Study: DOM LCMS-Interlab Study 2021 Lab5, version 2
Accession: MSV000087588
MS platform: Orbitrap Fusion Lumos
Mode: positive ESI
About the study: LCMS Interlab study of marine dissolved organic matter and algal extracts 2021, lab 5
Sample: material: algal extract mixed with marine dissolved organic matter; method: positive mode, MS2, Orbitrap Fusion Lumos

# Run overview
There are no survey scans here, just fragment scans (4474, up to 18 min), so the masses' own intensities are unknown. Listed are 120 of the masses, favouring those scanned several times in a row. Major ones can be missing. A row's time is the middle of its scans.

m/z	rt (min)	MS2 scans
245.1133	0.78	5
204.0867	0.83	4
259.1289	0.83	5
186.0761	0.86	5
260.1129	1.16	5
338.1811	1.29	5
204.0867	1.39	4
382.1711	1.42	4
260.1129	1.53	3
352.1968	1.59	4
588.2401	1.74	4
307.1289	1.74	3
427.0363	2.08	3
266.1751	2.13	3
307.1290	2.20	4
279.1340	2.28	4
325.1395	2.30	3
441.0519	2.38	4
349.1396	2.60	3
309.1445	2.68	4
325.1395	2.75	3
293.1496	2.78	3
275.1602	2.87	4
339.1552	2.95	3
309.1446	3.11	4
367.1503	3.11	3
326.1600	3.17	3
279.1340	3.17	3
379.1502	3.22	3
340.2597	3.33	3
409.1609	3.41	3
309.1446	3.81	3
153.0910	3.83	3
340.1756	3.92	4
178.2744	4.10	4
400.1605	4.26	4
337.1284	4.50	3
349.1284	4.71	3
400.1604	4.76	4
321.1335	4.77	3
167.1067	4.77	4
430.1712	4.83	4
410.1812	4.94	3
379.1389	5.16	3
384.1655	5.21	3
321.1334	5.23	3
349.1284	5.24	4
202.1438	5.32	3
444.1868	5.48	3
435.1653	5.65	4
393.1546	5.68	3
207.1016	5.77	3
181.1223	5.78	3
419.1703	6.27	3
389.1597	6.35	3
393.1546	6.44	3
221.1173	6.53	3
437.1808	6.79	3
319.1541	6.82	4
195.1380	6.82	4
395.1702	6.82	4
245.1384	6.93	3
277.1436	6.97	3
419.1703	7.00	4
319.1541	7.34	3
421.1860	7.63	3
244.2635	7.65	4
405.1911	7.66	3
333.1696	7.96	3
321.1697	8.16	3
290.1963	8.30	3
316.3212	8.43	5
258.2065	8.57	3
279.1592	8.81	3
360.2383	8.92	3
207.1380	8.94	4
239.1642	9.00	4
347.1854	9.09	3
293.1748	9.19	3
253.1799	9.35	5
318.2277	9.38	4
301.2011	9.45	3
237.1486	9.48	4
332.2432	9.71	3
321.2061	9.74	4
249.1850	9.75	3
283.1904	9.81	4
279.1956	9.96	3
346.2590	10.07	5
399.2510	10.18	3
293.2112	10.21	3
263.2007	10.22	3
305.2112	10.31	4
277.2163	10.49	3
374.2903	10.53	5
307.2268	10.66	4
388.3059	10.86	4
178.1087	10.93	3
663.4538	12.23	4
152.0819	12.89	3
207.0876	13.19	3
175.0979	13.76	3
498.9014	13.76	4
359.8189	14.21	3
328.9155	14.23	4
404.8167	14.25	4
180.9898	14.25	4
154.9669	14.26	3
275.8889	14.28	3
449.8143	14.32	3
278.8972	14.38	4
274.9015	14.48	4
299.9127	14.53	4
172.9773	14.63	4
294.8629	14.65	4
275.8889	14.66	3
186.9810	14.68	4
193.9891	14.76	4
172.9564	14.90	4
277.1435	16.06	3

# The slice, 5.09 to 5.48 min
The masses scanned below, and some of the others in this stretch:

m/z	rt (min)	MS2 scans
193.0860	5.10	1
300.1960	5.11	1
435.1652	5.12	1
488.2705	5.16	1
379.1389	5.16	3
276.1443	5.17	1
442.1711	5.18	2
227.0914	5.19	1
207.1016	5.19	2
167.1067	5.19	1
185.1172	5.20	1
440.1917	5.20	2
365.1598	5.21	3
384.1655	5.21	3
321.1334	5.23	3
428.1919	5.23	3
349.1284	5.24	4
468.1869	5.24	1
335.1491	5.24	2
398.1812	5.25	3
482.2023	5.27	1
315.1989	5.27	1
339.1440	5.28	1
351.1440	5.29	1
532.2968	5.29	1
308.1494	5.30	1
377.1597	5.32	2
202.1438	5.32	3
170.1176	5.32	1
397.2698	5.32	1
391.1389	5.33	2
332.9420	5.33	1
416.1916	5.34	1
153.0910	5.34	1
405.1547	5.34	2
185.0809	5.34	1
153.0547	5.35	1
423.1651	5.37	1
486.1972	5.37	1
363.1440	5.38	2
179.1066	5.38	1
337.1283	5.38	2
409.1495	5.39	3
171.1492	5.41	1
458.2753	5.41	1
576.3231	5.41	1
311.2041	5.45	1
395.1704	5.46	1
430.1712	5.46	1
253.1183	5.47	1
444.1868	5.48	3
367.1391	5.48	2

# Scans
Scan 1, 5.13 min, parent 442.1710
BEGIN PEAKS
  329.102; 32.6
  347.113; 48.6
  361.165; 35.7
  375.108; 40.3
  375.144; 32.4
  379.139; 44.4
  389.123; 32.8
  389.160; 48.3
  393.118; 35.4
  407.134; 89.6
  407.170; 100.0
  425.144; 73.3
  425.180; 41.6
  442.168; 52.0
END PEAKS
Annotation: The ion is C20H28NO10+. (p = 0.99).
Peaks:
  329.102 = C18H17O6+
  347.113 = C18H19O7+
  375.108 = C19H19O8+
  379.139 = C19H23O8+ loss of CH5NO2
  389.123 = C20H21O8+ loss of 2 H2O + NH3
  393.118 = C19H21O9+
  407.134 = C20H23O9+ loss of H2O + NH3
  425.144 = C20H25O10+ loss of NH3
  442.168 = C20H28NO10+ (precursor)

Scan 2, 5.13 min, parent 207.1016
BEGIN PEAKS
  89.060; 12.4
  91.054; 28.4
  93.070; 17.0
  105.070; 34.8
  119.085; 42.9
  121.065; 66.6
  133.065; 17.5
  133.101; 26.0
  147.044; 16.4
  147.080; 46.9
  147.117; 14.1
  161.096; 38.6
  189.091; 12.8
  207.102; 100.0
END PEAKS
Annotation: The ion is C12H15O3+. (p = 0.99).
Peaks:
  91.054 = C7H7+
  93.070 = C7H9+
  105.070 = C8H9+
  119.085 = C9H11+ loss of C3H4O3
  121.065 = C8H9O+ loss of C4H6O2
  133.065 = C9H9O+ loss of C3H6O2
  133.101 = C10H13+ loss of C2H2O3
  147.044 = C9H7O2+ loss of C3H8O
  147.080 = C10H11O+ loss of C2H4O2
  161.096 = C11H13O+ loss of CH2O2
  189.091 = C12H13O2+ loss of H2O
  207.102 = C12H15O3+ (precursor)

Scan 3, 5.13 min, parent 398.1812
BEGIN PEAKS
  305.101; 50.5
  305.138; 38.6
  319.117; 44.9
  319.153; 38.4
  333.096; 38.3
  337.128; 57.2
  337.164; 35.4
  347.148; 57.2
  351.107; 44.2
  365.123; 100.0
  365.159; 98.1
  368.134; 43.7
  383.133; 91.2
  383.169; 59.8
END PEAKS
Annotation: Ion formula probably C19H28NO8+. (p = 0.88).
Peaks:
  305.101 = C16H17O6+
  305.138 = C17H21O5+ loss of C2H7NO3
  319.117 = C17H19O6+
  319.153 = C18H23O5+ loss of CH5NO3
  337.128 = C17H21O7+ loss of C2H7NO
  337.164 = C18H25O6+ loss of CH3NO2
  368.134 = C17H22NO8+ loss of C2H6

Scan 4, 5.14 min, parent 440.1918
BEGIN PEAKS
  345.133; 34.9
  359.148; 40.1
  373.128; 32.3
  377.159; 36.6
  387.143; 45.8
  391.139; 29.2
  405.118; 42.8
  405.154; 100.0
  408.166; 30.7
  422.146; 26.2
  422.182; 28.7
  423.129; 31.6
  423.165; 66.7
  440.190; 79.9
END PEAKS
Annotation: Ion C21H30NO9+, likely [M+NH4]+ of C21H26O9; structure open. (p = 0.86).
Peaks:
  345.133 = C19H21O6+
  359.148 = C20H23O6+
  373.128 = C20H21O7+
  377.159 = C20H25O7+ loss of CH5NO2
  387.143 = C21H23O7+ loss of 2 H2O + NH3
  391.139 = C20H23O8+
  405.154 = C21H25O8+ loss of H2O + NH3
  423.165 = C21H27O9+ loss of NH3
  440.190 = C21H30NO9+ (precursor)

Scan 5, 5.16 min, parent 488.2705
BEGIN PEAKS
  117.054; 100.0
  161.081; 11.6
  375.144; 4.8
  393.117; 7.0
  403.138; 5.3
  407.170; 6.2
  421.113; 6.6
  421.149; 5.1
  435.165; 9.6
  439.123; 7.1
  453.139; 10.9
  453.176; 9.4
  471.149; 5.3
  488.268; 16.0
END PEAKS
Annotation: Tentatively COC(=O)COCCOCCOCCOCCOCCOCCOCCOCC(=O)OC or a related isomer (C20H38O12, [M+NH4]+). (p = 0.50).
Peaks:
  117.054 = C5H9O3+
  161.081 = C7H13O4+
  488.268 = C20H42NO12+ (precursor)
Candidates for C20H38O12 [M+NH4]+, with the chance of each:
  COC(=O)COCCOCCOCCOCCOCCOCCOCCOCC(=O)OC 0.10
  O=C(O)CCOCCOCCOCCOCCOCCOCCOCCOCCC(=O)O 0.06
  none of these 0.84

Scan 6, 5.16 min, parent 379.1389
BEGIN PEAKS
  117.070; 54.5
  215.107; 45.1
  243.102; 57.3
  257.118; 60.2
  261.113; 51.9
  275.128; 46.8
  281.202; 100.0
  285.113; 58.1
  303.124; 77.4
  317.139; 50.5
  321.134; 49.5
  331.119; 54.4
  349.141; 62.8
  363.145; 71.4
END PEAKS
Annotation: Ion formula probably C19H23O8+. (p = 0.84).
Peaks:
  117.070 = C9H9+
  215.107 = C14H15O2+
  243.102 = C15H15O3+
  257.118 = C16H17O3+
  261.113 = C15H17O4+
  275.128 = C16H19O4+
  285.113 = C17H17O4+ loss of C2H6O4

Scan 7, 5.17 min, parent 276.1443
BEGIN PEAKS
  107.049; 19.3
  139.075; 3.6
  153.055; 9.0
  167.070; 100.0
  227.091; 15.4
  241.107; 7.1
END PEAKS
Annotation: Ion C12H22NO6+, likely [M+NH4]+ of C12H18O6; structure open. (p = 0.99).
Peaks:
  107.049 = C7H7O+
  167.070 = C9H11O3+
  227.091 = C11H15O5+
  241.107 = C12H17O5+ loss of H2O + NH3

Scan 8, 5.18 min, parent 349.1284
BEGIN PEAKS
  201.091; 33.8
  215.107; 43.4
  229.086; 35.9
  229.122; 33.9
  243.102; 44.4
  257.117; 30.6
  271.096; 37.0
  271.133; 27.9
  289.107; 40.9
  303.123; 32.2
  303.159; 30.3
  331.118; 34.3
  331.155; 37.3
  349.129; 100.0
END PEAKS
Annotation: The ion is C18H21O7+. (p = 1.00).
Peaks:
  201.091 = C13H13O2+
  215.107 = C14H15O2+
  229.086 = C14H13O3+
  229.122 = C15H17O2+
  243.102 = C15H15O3+
  257.117 = C16H17O3+ loss of C2H4O4
  271.096 = C16H15O4+ loss of C2H6O3
  271.133 = C17H19O3+ loss of CH2O4
  289.107 = C16H17O5+ loss of C2H4O2
  303.123 = C17H19O5+ loss of CH2O2
  331.118 = C18H19O6+ loss of H2O
  349.129 = C18H21O7+ (precursor)

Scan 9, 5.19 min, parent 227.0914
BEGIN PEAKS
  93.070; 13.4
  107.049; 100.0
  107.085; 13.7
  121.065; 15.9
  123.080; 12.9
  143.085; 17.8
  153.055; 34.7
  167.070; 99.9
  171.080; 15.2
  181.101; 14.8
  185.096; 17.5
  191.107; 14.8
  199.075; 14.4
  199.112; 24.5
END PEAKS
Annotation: Ion C11H15O5+, likely [M+H]+ of C11H14O5; structure open. (p = 0.83).
Peaks:
  93.070 = C7H9+
  107.049 = C7H7O+
  107.085 = C8H11+
  121.065 = C8H9O+
  123.080 = C8H11O+
  153.055 = C8H9O3+ loss of C3H6O2
  167.070 = C9H11O3+ loss of C2H4O2

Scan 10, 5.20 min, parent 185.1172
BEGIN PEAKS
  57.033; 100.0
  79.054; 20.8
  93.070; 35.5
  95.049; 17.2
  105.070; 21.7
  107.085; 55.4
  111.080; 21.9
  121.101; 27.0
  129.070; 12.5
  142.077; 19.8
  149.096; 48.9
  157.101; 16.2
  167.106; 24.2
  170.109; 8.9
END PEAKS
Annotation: The ion is C10H17O3+. (p = 0.99).
Peaks:
  57.033 = C3H5O+
  79.054 = C6H7+
  93.070 = C7H9+ loss of C3H8O3
  95.049 = C6H7O+ loss of C4H10O2
  105.070 = C8H9+
  107.085 = C8H11+ loss of C2H6O3
  111.080 = C7H11O+ loss of C3H6O2
  121.101 = C9H13+ loss of CH2O2 + H2O
  149.096 = C10H13O+ loss of 2 H2O
  167.106 = C10H15O2+ loss of H2O

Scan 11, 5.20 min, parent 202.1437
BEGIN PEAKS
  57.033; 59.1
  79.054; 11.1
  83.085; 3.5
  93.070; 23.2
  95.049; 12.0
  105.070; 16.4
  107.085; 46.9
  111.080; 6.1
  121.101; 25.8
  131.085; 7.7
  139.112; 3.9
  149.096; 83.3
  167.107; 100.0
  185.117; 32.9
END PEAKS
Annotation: Ion C10H20NO3+, likely [M+NH4]+ of C10H16O3; structure open. (p = 0.95). Class: Lactones.
Peaks:
  57.033 = C3H5O+
  79.054 = C6H7+
  93.070 = C7H9+
  95.049 = C6H7O+
  105.070 = C8H9+
  107.085 = C8H11+
  111.080 = C7H11O+ loss of C3H9NO2
  121.101 = C9H13+
  131.085 = C10H11+
  149.096 = C10H13O+ loss of 2 H2O + NH3
  167.107 = C10H15O2+ loss of H2O + NH3
  185.117 = C10H17O3+ loss of NH3
Candidates for C10H16O3 [M+NH4]+, with the chance of each:
  CC(=O)CCCCC1CCC(=O)O1 (in silico) 0.17
  CC(=O)CCC1CC(=O)OC1(C)C 0.03
  6,6-dimethyl-5-(2-oxopropyl)oxan-2-one, CC(=O)CC1CCC(=O)OC1(C)C 0.03
  none of these 0.77

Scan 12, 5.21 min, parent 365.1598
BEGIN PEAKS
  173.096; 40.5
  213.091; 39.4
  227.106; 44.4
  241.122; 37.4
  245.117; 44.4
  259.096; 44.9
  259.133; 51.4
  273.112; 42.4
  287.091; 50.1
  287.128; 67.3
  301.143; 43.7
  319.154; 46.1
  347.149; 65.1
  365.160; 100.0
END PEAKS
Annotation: The ion is C19H25O7+. (p = 1.00).
Peaks:
  173.096 = C12H13O+
  213.091 = C14H13O2+
  227.106 = C15H15O2+
  241.122 = C16H17O2+
  245.117 = C15H17O3+
  259.096 = C15H15O4+
  259.133 = C16H19O3+
  273.112 = C16H17O4+ loss of C3H8O3
  287.091 = C16H15O5+
  287.128 = C17H19O4+ loss of C2H6O3
  301.143 = C18H21O4+ loss of CH2O2 + H2O
  319.154 = C18H23O5+ loss of CH2O2
  347.149 = C19H23O6+ loss of H2O
  365.160 = C19H25O7+ (precursor)

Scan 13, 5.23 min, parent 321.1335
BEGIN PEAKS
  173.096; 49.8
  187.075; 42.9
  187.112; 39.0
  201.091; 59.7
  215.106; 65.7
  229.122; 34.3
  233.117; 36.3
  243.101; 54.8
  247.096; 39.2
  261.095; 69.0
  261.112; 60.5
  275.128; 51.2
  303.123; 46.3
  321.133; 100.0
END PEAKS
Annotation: The ion is C17H21O6+. (p = 1.00).
Peaks:
  173.096 = C12H13O+
  187.075 = C12H11O2+
  187.112 = C13H15O+
  201.091 = C13H13O2+
  215.106 = C14H15O2+
  229.122 = C15H17O2+ loss of C2H4O4
  233.117 = C14H17O3+ loss of C3H4O3
  243.101 = C15H15O3+ loss of C2H6O3
  247.096 = C14H15O4+ loss of C3H6O2
  261.112 = C15H17O4+ loss of C2H4O2
  275.128 = C16H19O4+ loss of CH2O2
  303.123 = C17H19O5+ loss of H2O
  321.133 = C17H21O6+ (precursor)

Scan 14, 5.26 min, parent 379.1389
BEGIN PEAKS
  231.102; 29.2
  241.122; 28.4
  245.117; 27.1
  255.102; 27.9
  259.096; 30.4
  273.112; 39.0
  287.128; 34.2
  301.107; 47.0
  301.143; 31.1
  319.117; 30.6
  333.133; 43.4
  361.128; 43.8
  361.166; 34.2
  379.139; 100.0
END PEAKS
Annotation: The ion is C19H23O8+. (p = 1.00).
Peaks:
  231.102 = C14H15O3+
  241.122 = C16H17O2+
  245.117 = C15H17O3+
  255.102 = C16H15O3+
  259.096 = C15H15O4+
  273.112 = C16H17O4+
  287.128 = C17H19O4+ loss of C2H4O4
  301.107 = C17H17O5+ loss of C2H6O3
  301.143 = C18H21O4+ loss of CH2O4
  319.117 = C17H19O6+ loss of C2H4O2
  333.133 = C18H21O6+ loss of CH2O2
  361.128 = C19H21O7+ loss of H2O
  379.139 = C19H23O8+ (precursor)

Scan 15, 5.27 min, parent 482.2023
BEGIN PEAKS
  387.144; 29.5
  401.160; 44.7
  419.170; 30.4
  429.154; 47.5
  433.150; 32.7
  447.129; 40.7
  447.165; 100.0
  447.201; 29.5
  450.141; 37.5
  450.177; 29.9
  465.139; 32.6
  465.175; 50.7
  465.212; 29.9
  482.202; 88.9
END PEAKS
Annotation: The ion is C23H32NO10+. (p = 0.99).
Peaks:
  387.144 = C21H23O7+
  401.160 = C22H25O7+
  419.170 = C22H27O8+ loss of CH5NO2
  429.154 = C23H25O8+ loss of 2 H2O + NH3
  433.150 = C22H25O9+
  447.165 = C23H27O9+ loss of H2O + NH3
  465.175 = C23H29O10+ loss of NH3
  482.202 = C23H32NO10+ (precursor)

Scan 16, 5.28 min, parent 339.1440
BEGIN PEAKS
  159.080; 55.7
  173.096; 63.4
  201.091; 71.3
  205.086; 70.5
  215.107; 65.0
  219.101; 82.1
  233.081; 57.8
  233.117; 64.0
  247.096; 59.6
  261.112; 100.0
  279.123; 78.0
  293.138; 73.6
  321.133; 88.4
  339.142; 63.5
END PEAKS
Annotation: Ion C17H23O7+, likely [M+H]+ of C17H22O7; structure open. (p = 0.87).
Peaks:
  159.080 = C11H11O+
  173.096 = C12H13O+
  201.091 = C13H13O2+
  205.086 = C12H13O3+
  215.107 = C14H15O2+
  219.101 = C13H15O3+
  233.081 = C13H13O4+
  233.117 = C14H17O3+
  247.096 = C14H15O4+ loss of C3H8O3
  261.112 = C15H17O4+ loss of C2H6O3
  279.123 = C15H19O5+ loss of C2H4O2
  293.138 = C16H21O5+ loss of CH2O2
  321.133 = C17H21O6+ loss of H2O
  339.142 = C17H23O7+ (precursor)

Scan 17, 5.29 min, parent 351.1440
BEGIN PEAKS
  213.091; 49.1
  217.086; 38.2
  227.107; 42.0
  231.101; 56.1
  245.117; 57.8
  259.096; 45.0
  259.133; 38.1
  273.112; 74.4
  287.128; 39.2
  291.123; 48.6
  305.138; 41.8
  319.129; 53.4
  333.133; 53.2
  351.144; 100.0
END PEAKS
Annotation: The ion is C18H23O7+. (p = 1.00).
Peaks:
  213.091 = C14H13O2+
  217.086 = C13H13O3+
  227.107 = C15H15O2+
  231.101 = C14H15O3+
  245.117 = C15H17O3+
  259.096 = C15H15O4+ loss of C3H8O3
  259.133 = C16H19O3+ loss of C2H4O4
  273.112 = C16H17O4+ loss of C2H6O3
  287.128 = C17H19O4+ loss of CH2O2 + H2O
  291.123 = C16H19O5+ loss of C2H4O2
  305.138 = C17H21O5+ loss of CH2O2
  333.133 = C18H21O6+ loss of H2O
  351.144 = C18H23O7+ (precursor)

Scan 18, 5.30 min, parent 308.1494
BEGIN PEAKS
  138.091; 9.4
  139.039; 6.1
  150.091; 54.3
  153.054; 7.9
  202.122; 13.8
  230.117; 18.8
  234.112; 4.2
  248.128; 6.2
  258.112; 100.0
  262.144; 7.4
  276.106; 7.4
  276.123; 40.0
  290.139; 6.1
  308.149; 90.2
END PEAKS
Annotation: Ion C16H22NO5+, likely [M+H]+ of C16H21NO5; structure open. (p = 0.91).
Peaks:
  138.091 = C8H12NO+
  139.039 = C7H7O3+
  150.091 = C9H12NO+
  153.054 = C8H9O3+
  202.122 = C13H16NO+
  230.117 = C14H16NO2+ loss of C2H6O3
  234.112 = C13H16NO3+ loss of C3H6O2
  248.128 = C14H18NO3+ loss of C2H4O2
  258.112 = C15H16NO3+
  262.144 = C15H20NO3+ loss of CH2O2
  276.123 = C15H18NO4+ loss of CH4O
  290.139 = C16H20NO4+ loss of H2O
  308.149 = C16H22NO5+ (precursor)

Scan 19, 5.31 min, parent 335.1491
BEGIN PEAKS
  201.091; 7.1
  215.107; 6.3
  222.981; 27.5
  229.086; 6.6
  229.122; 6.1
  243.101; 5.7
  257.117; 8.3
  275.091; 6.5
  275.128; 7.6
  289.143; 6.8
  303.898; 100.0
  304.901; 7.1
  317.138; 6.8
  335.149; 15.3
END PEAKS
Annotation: Ion formula probably C18H23O6+. Much of the strong signal is not assigned to this ion.

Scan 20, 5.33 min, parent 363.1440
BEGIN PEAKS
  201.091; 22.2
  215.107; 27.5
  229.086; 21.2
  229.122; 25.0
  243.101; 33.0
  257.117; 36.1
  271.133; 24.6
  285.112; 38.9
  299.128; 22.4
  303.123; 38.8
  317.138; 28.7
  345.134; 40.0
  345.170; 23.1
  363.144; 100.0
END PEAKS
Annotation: The ion is C19H23O7+. (p = 1.00).
Peaks:
  201.091 = C13H13O2+
  215.107 = C14H15O2+
  229.086 = C14H13O3+
  229.122 = C15H17O2+
  243.101 = C15H15O3+
  257.117 = C16H17O3+
  271.133 = C17H19O3+ loss of C2H4O4
  285.112 = C17H17O4+ loss of C2H6O3
  299.128 = C18H19O4+ loss of CH2O2 + H2O
  303.123 = C17H19O5+ loss of C2H4O2
  317.138 = C18H21O5+ loss of CH2O2
  345.134 = C19H21O6+ loss of H2O
  363.144 = C19H23O7+ (precursor)

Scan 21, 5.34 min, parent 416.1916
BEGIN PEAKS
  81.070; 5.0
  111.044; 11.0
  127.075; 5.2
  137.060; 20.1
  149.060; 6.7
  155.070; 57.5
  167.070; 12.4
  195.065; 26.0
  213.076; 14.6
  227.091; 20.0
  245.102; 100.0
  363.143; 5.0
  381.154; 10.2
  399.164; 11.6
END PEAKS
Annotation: Ion C19H30NO9+, likely [M+NH4]+ of C19H26O9; structure open. (p = 0.99).
Peaks:
  81.070 = C6H9+
  111.044 = C6H7O2+
  127.075 = C7H11O2+
  137.060 = C8H9O2+
  149.060 = C9H9O2+
  155.070 = C8H11O3+
  167.070 = C9H11O3+
  195.065 = C10H11O4+
  213.076 = C10H13O5+
  227.091 = C11H15O5+
  245.102 = C11H17O6+
  363.143 = C19H23O7+ loss of 2 H2O + NH3
  381.154 = C19H25O8+ loss of H2O + NH3
  399.164 = C19H27O9+ loss of NH3

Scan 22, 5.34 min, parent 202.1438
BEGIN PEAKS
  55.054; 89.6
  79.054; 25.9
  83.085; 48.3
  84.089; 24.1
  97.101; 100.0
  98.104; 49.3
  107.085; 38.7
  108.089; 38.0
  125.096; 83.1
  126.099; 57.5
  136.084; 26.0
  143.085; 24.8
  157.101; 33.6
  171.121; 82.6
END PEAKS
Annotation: The ion is C10H20NO3+. Much of the strong signal is not assigned to this ion.

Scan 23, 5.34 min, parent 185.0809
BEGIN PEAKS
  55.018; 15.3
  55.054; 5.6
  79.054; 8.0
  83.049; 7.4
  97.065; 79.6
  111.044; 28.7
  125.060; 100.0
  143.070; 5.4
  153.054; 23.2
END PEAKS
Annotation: Level 3: related to the [M+H]+ ion of 2,6-Dimethoxy-4-methylphenol, COc1cc(C)cc(OC)c1O, with +O (+15.9949 Da). 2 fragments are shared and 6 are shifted. Ion C9H13O4+, neutral C9H12O4. Treat the relationship as a lead only.
Peaks:
  55.018 = C3H3O+
  79.054 = C6H7+
  83.049 = C5H7O+
  97.065 = C6H9O+ loss of C3H4O3
  111.044 = C6H7O2+ loss of C3H6O2
  125.060 = C7H9O2+ loss of C2H4O2
  153.054 = C8H9O3+ loss of CH4O

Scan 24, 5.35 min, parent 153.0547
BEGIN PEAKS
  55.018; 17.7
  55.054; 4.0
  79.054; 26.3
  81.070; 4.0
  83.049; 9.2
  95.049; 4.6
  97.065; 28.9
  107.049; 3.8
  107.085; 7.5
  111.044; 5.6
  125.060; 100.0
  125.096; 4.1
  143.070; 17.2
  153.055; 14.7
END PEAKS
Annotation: The ion is C8H9O3+. (p = 1.00).
Peaks:
  55.018 = C3H3O+ loss of C5H6O2
  79.054 = C6H7+ loss of C2H2O3
  83.049 = C5H7O+ loss of C3H2O2
  95.049 = C6H7O+ loss of C2H2O2
  97.065 = C6H9O+ loss of C2O2
  111.044 = C6H7O2+ loss of C2H2O
  125.060 = C7H9O2+ loss of CO
  153.055 = C8H9O3+ (precursor)

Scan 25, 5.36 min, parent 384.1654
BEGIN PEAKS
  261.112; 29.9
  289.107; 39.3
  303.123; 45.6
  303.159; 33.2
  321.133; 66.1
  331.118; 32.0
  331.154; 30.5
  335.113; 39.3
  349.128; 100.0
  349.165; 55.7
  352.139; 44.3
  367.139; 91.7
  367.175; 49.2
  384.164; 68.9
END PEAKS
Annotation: The ion is C18H26NO8+. (p = 1.00).
Peaks:
  261.112 = C15H17O4+
  289.107 = C16H17O5+
  303.123 = C17H19O5+
  321.133 = C17H21O6+ loss of CH5NO2
  331.118 = C18H19O6+ loss of 2 H2O + NH3
  335.113 = C17H19O7+
  349.128 = C18H21O7+ loss of H2O + NH3
  352.139 = C17H22NO7+ loss of CH4O
  367.139 = C18H23O8+ loss of NH3
  384.164 = C18H26NO8+ (precursor)

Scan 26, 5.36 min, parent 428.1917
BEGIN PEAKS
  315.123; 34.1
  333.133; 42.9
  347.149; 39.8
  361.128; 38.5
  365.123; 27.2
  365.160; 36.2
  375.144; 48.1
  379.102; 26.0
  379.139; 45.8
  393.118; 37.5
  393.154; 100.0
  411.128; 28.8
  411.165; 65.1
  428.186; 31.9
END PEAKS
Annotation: The ion is C20H30NO9+. (p = 1.00).
Peaks:
  315.123 = C18H19O5+
  333.133 = C18H21O6+
  347.149 = C19H23O6+
  361.128 = C19H21O7+
  365.123 = C18H21O8+
  365.160 = C19H25O7+ loss of CH5NO2
  375.144 = C20H23O7+ loss of 2 H2O + NH3
  379.139 = C19H23O8+
  393.154 = C20H25O8+ loss of H2O + NH3
  411.165 = C20H27O9+ loss of NH3
  428.186 = C20H30NO9+ (precursor)

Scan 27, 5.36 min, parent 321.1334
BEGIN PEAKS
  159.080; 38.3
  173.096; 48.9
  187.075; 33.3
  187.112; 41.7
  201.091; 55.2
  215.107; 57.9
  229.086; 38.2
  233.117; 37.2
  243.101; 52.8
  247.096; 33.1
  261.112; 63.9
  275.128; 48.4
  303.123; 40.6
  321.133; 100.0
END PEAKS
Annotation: Appears at about the same time as scan 16, and together they fit one molecule, C17H22O7, as [M+H]+ there and [M+H-H2O]+ here. So this ion is probably C17H21O6+.
Peaks:
  159.080 = C11H11O+
  173.096 = C12H13O+
  187.075 = C12H11O2+
  187.112 = C13H15O+
  201.091 = C13H13O2+
  215.107 = C14H15O2+
  229.086 = C14H13O3+ loss of C3H8O3
  233.117 = C14H17O3+ loss of C3H4O3
  243.101 = C15H15O3+ loss of C2H6O3
  247.096 = C14H15O4+ loss of C3H6O2
  261.112 = C15H17O4+ loss of C2H4O2
  275.128 = C16H19O4+ loss of CH2O2
  303.123 = C17H19O5+ loss of H2O
  321.133 = C17H21O6+ (precursor)

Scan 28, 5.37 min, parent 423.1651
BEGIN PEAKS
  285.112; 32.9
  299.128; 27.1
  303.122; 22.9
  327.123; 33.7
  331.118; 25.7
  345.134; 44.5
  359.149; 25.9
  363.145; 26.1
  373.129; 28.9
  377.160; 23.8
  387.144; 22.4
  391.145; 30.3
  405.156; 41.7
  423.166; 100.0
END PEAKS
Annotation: Ion C21H27O9+, likely [M+H]+ of C21H26O9; structure open. (p = 0.85).
Peaks:
  285.112 = C17H17O4+
  299.128 = C18H19O4+
  303.122 = C17H19O5+
  327.123 = C19H19O5+
  331.118 = C18H19O6+ loss of C3H8O3
  345.134 = C19H21O6+ loss of C2H6O3
  359.149 = C20H23O6+ loss of CH2O2 + H2O
  387.144 = C21H23O7+ loss of 2 H2O
  423.166 = C21H27O9+ (precursor)

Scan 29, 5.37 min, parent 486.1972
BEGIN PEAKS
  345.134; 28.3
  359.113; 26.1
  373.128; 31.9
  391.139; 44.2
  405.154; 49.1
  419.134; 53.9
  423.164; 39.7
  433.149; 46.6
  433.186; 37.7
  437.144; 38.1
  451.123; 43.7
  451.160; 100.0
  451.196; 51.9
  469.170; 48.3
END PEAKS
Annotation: Ion C22H32NO11+, likely [M+NH4]+ of C22H28O11; structure open. (p = 0.98).
Peaks:
  345.134 = C19H21O6+
  359.113 = C19H19O7+
  373.128 = C20H21O7+
  391.139 = C20H23O8+
  405.154 = C21H25O8+
  419.134 = C21H23O9+
  423.164 = C21H27O9+ loss of CH5NO2
  433.149 = C22H25O9+ loss of 2 H2O + NH3
  437.144 = C21H25O10+
  451.160 = C22H27O10+ loss of H2O + NH3
  469.170 = C22H29O11+ loss of NH3

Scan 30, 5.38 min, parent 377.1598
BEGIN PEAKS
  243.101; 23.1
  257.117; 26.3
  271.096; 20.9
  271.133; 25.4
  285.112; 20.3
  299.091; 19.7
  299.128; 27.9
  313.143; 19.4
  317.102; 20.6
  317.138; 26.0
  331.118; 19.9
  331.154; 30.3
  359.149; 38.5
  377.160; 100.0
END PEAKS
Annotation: The ion is C20H25O7+. (p = 1.00).
Peaks:
  243.101 = C15H15O3+
  257.117 = C16H17O3+
  271.096 = C16H15O4+
  271.133 = C17H19O3+
  285.112 = C17H17O4+ loss of C3H8O3
  299.091 = C17H15O5+
  299.128 = C18H19O4+ loss of C2H6O3
  313.143 = C19H21O4+ loss of CH2O2 + H2O
  317.102 = C17H17O6+ loss of C3H8O
  317.138 = C18H21O5+ loss of C2H4O2
  331.118 = C18H19O6+ loss of C2H6O
  331.154 = C19H23O5+ loss of CH2O2
  359.149 = C20H23O6+ loss of H2O
  377.160 = C20H25O7+ (precursor)

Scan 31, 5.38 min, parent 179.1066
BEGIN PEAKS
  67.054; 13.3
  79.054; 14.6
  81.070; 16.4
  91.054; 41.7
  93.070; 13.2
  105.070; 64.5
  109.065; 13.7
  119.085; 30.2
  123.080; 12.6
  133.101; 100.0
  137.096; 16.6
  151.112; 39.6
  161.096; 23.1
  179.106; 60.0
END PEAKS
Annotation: Ion C11H15O2+, likely [M+H]+ of C11H14O2; structure open. (p = 0.76).
Peaks:
  67.054 = C5H7+
  79.054 = C6H7+
  81.070 = C6H9+ loss of C5H6O2
  91.054 = C7H7+ loss of C4H8O2
  93.070 = C7H9+ loss of C4H6O2
  105.070 = C8H9+ loss of C3H6O2
  109.065 = C7H9O+ loss of C4H6O
  119.085 = C9H11+ loss of C2H4O2
  123.080 = C8H11O+ loss of C3H4O
  133.101 = C10H13+ loss of CH2O2
  137.096 = C9H13O+ loss of C2H2O
  151.112 = C10H15O+ loss of CO
  161.096 = C11H13O+ loss of H2O
  179.106 = C11H15O2+ (precursor)
Candidates, with the chance of each:
  Loliolide, CC1(C)CC(O)CC2(C)OC(=O)C=C12 as [M+H-H2O]+ 0.19
  4a,7-dimethyl-6,8a-dihydro-5H-chromen-2-one, CC1=CC2OC(=O)C=CC2(C)CC1 as [M+H]+ 0.04
  none of these 0.77

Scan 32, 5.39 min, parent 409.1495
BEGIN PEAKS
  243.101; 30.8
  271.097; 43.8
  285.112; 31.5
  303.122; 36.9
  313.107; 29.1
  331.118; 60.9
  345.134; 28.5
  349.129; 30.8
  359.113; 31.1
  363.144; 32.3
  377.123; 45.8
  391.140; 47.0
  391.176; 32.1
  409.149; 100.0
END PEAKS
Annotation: Ion C20H25O9+, likely [M+H]+ of C20H24O9; structure open. (p = 0.95).
Peaks:
  243.101 = C15H15O3+
  271.097 = C16H15O4+
  285.112 = C17H17O4+
  303.122 = C17H19O5+
  313.107 = C18H17O5+
  331.118 = C18H19O6+ loss of C2H6O3
  345.134 = C19H21O6+ loss of CH2O2 + H2O
  349.129 = C18H21O7+ loss of C2H4O2
  359.113 = C19H19O7+
  363.144 = C19H23O7+ loss of CH2O2
  377.123 = C19H21O8+ loss of CH4O
  409.149 = C20H25O9+ (precursor)

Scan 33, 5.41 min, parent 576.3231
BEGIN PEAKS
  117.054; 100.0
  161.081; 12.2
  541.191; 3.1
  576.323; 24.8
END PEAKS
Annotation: Ion C24H50NO14+, likely [M+NH4]+ of C24H46O14; structure open. (p = 0.94).
Peaks:
  117.054 = C5H9O3+
  161.081 = C7H13O4+
  576.323 = C24H50NO14+ (precursor)
Candidates for C24H46O14 [M+NH4]+, with the chance of each:
  O=C(O)CCOCCOCCOCCOCCOCCOCCOCCOCCOCCOCCC(=O)O 0.24
  COC(=O)COCCOCCOCCOCCOCCOCCOCCOCCOCCOCC(=O)OC 0.22
  none of these 0.54

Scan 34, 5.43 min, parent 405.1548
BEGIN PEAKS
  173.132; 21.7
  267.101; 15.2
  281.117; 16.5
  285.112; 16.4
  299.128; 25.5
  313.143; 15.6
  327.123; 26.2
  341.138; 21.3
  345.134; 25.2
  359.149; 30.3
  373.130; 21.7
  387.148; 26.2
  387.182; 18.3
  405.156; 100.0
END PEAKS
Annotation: Ion C21H25O8+, likely [M+H]+ of C21H24O8; structure open. (p = 0.81).
Peaks:
  173.132 = C13H17+
  267.101 = C17H15O3+
  281.117 = C18H17O3+
  285.112 = C17H17O4+
  299.128 = C18H19O4+
  313.143 = C19H21O4+ loss of C2H4O4
  327.123 = C19H19O5+ loss of C2H6O3
  341.138 = C20H21O5+ loss of CH2O2 + H2O
  359.149 = C20H23O6+ loss of CH2O2
  405.156 = C21H25O8+ (precursor)

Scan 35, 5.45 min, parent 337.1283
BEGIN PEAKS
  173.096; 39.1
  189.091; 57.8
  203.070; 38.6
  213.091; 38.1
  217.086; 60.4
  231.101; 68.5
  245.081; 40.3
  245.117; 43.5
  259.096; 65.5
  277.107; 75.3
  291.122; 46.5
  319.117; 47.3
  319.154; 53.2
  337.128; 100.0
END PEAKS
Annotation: The ion is C17H21O7+. (p = 0.99).
Peaks:
  173.096 = C12H13O+
  189.091 = C12H13O2+
  203.070 = C12H11O3+
  213.091 = C14H13O2+
  217.086 = C13H13O3+
  231.101 = C14H15O3+
  245.081 = C14H13O4+ loss of C3H8O3
  245.117 = C15H17O3+ loss of C2H4O4
  259.096 = C15H15O4+ loss of C2H6O3
  277.107 = C15H17O5+ loss of C2H4O2
  291.122 = C16H19O5+ loss of CH2O2
  319.117 = C17H19O6+ loss of H2O
  337.128 = C17H21O7+ (precursor)

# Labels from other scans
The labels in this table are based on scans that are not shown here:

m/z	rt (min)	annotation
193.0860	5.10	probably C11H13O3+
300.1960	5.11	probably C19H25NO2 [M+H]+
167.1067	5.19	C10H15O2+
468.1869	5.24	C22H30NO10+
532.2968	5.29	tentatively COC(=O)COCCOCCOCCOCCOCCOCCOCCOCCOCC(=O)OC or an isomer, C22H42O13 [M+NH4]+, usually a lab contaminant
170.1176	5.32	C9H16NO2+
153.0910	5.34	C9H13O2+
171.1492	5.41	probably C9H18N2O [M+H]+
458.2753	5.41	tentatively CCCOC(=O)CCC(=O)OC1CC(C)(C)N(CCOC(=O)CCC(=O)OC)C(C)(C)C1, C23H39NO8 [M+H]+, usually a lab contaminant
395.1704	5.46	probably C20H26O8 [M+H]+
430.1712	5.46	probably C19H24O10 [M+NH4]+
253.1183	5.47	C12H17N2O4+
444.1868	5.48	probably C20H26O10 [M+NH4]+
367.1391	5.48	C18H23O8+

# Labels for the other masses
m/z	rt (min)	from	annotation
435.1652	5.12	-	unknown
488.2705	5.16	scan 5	tentatively COC(=O)COCCOCCOCCOCCOCCOCCOCCOCC(=O)OC or an isomer, C20H38O12 [M+NH4]+, usually a lab contaminant
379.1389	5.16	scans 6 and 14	tentatively C19H23O8+
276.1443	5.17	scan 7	probably C12H18O6 [M+NH4]+
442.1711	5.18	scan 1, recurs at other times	C20H28NO10+ (perhaps background, or a peak's tail)
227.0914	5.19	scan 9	probably C11H14O5 [M+H]+
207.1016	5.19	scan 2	C12H15O3+
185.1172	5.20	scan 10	C10H17O3+
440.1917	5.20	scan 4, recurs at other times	probably C21H26O9 [M+NH4]+ (perhaps background, or a peak's tail)
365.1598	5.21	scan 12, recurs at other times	C19H25O7+ (perhaps background, or a peak's tail)
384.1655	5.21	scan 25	C18H26NO8+
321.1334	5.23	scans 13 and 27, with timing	probably [M+H-H2O]+ of the molecule that gives 339.1440 (C17H22O7)
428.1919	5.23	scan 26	C20H30NO9+
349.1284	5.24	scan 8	C18H21O7+
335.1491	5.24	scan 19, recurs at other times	tentatively C18H23O6+ (the spectrum may be mixed) (perhaps background, or a peak's tail)
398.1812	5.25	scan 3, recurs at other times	tentatively C19H28NO8+ (perhaps background, or a peak's tail)
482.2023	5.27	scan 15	C23H32NO10+
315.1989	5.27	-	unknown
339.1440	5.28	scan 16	probably C17H22O7 [M+H]+
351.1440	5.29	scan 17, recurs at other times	C18H23O7+ (perhaps background, or a peak's tail)
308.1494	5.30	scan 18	probably C16H21NO5 [M+H]+
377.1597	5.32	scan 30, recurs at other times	C20H25O7+ (perhaps background, or a peak's tail)
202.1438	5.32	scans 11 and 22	probably C10H16O3 [M+NH4]+
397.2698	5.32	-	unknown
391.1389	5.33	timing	probably [M+H-H2O]+ of the molecule that gives 409.1495 (C20H24O9)
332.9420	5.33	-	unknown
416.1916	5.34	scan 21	probably C19H26O9 [M+NH4]+
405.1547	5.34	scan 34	probably C21H24O8 [M+H]+
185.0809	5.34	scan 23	probably C9H12O4 [M+H]+
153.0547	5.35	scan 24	C8H9O3+
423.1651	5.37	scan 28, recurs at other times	probably C21H26O9 [M+H]+ (perhaps background, or a peak's tail)
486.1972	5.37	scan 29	probably C22H28O11 [M+NH4]+
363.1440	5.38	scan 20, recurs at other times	C19H23O7+ (perhaps background, or a peak's tail)
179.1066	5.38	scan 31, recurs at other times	probably C11H14O2 [M+H]+ (perhaps background, or a peak's tail)
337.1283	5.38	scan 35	C17H21O7+
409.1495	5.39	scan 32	probably C20H24O9 [M+H]+
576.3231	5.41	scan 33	probably C24H46O14 [M+NH4]+
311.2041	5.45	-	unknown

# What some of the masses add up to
- At 5.28 min, 2 masses probably come from one molecule, C17H22O7: 339.1440 [M+H]+ and 321.1334 [M+H-H2O]+.
- At 5.39 min, 2 masses probably come from one molecule, C20H24O9: 409.1495 [M+H]+ and 391.1389 [M+H-H2O]+.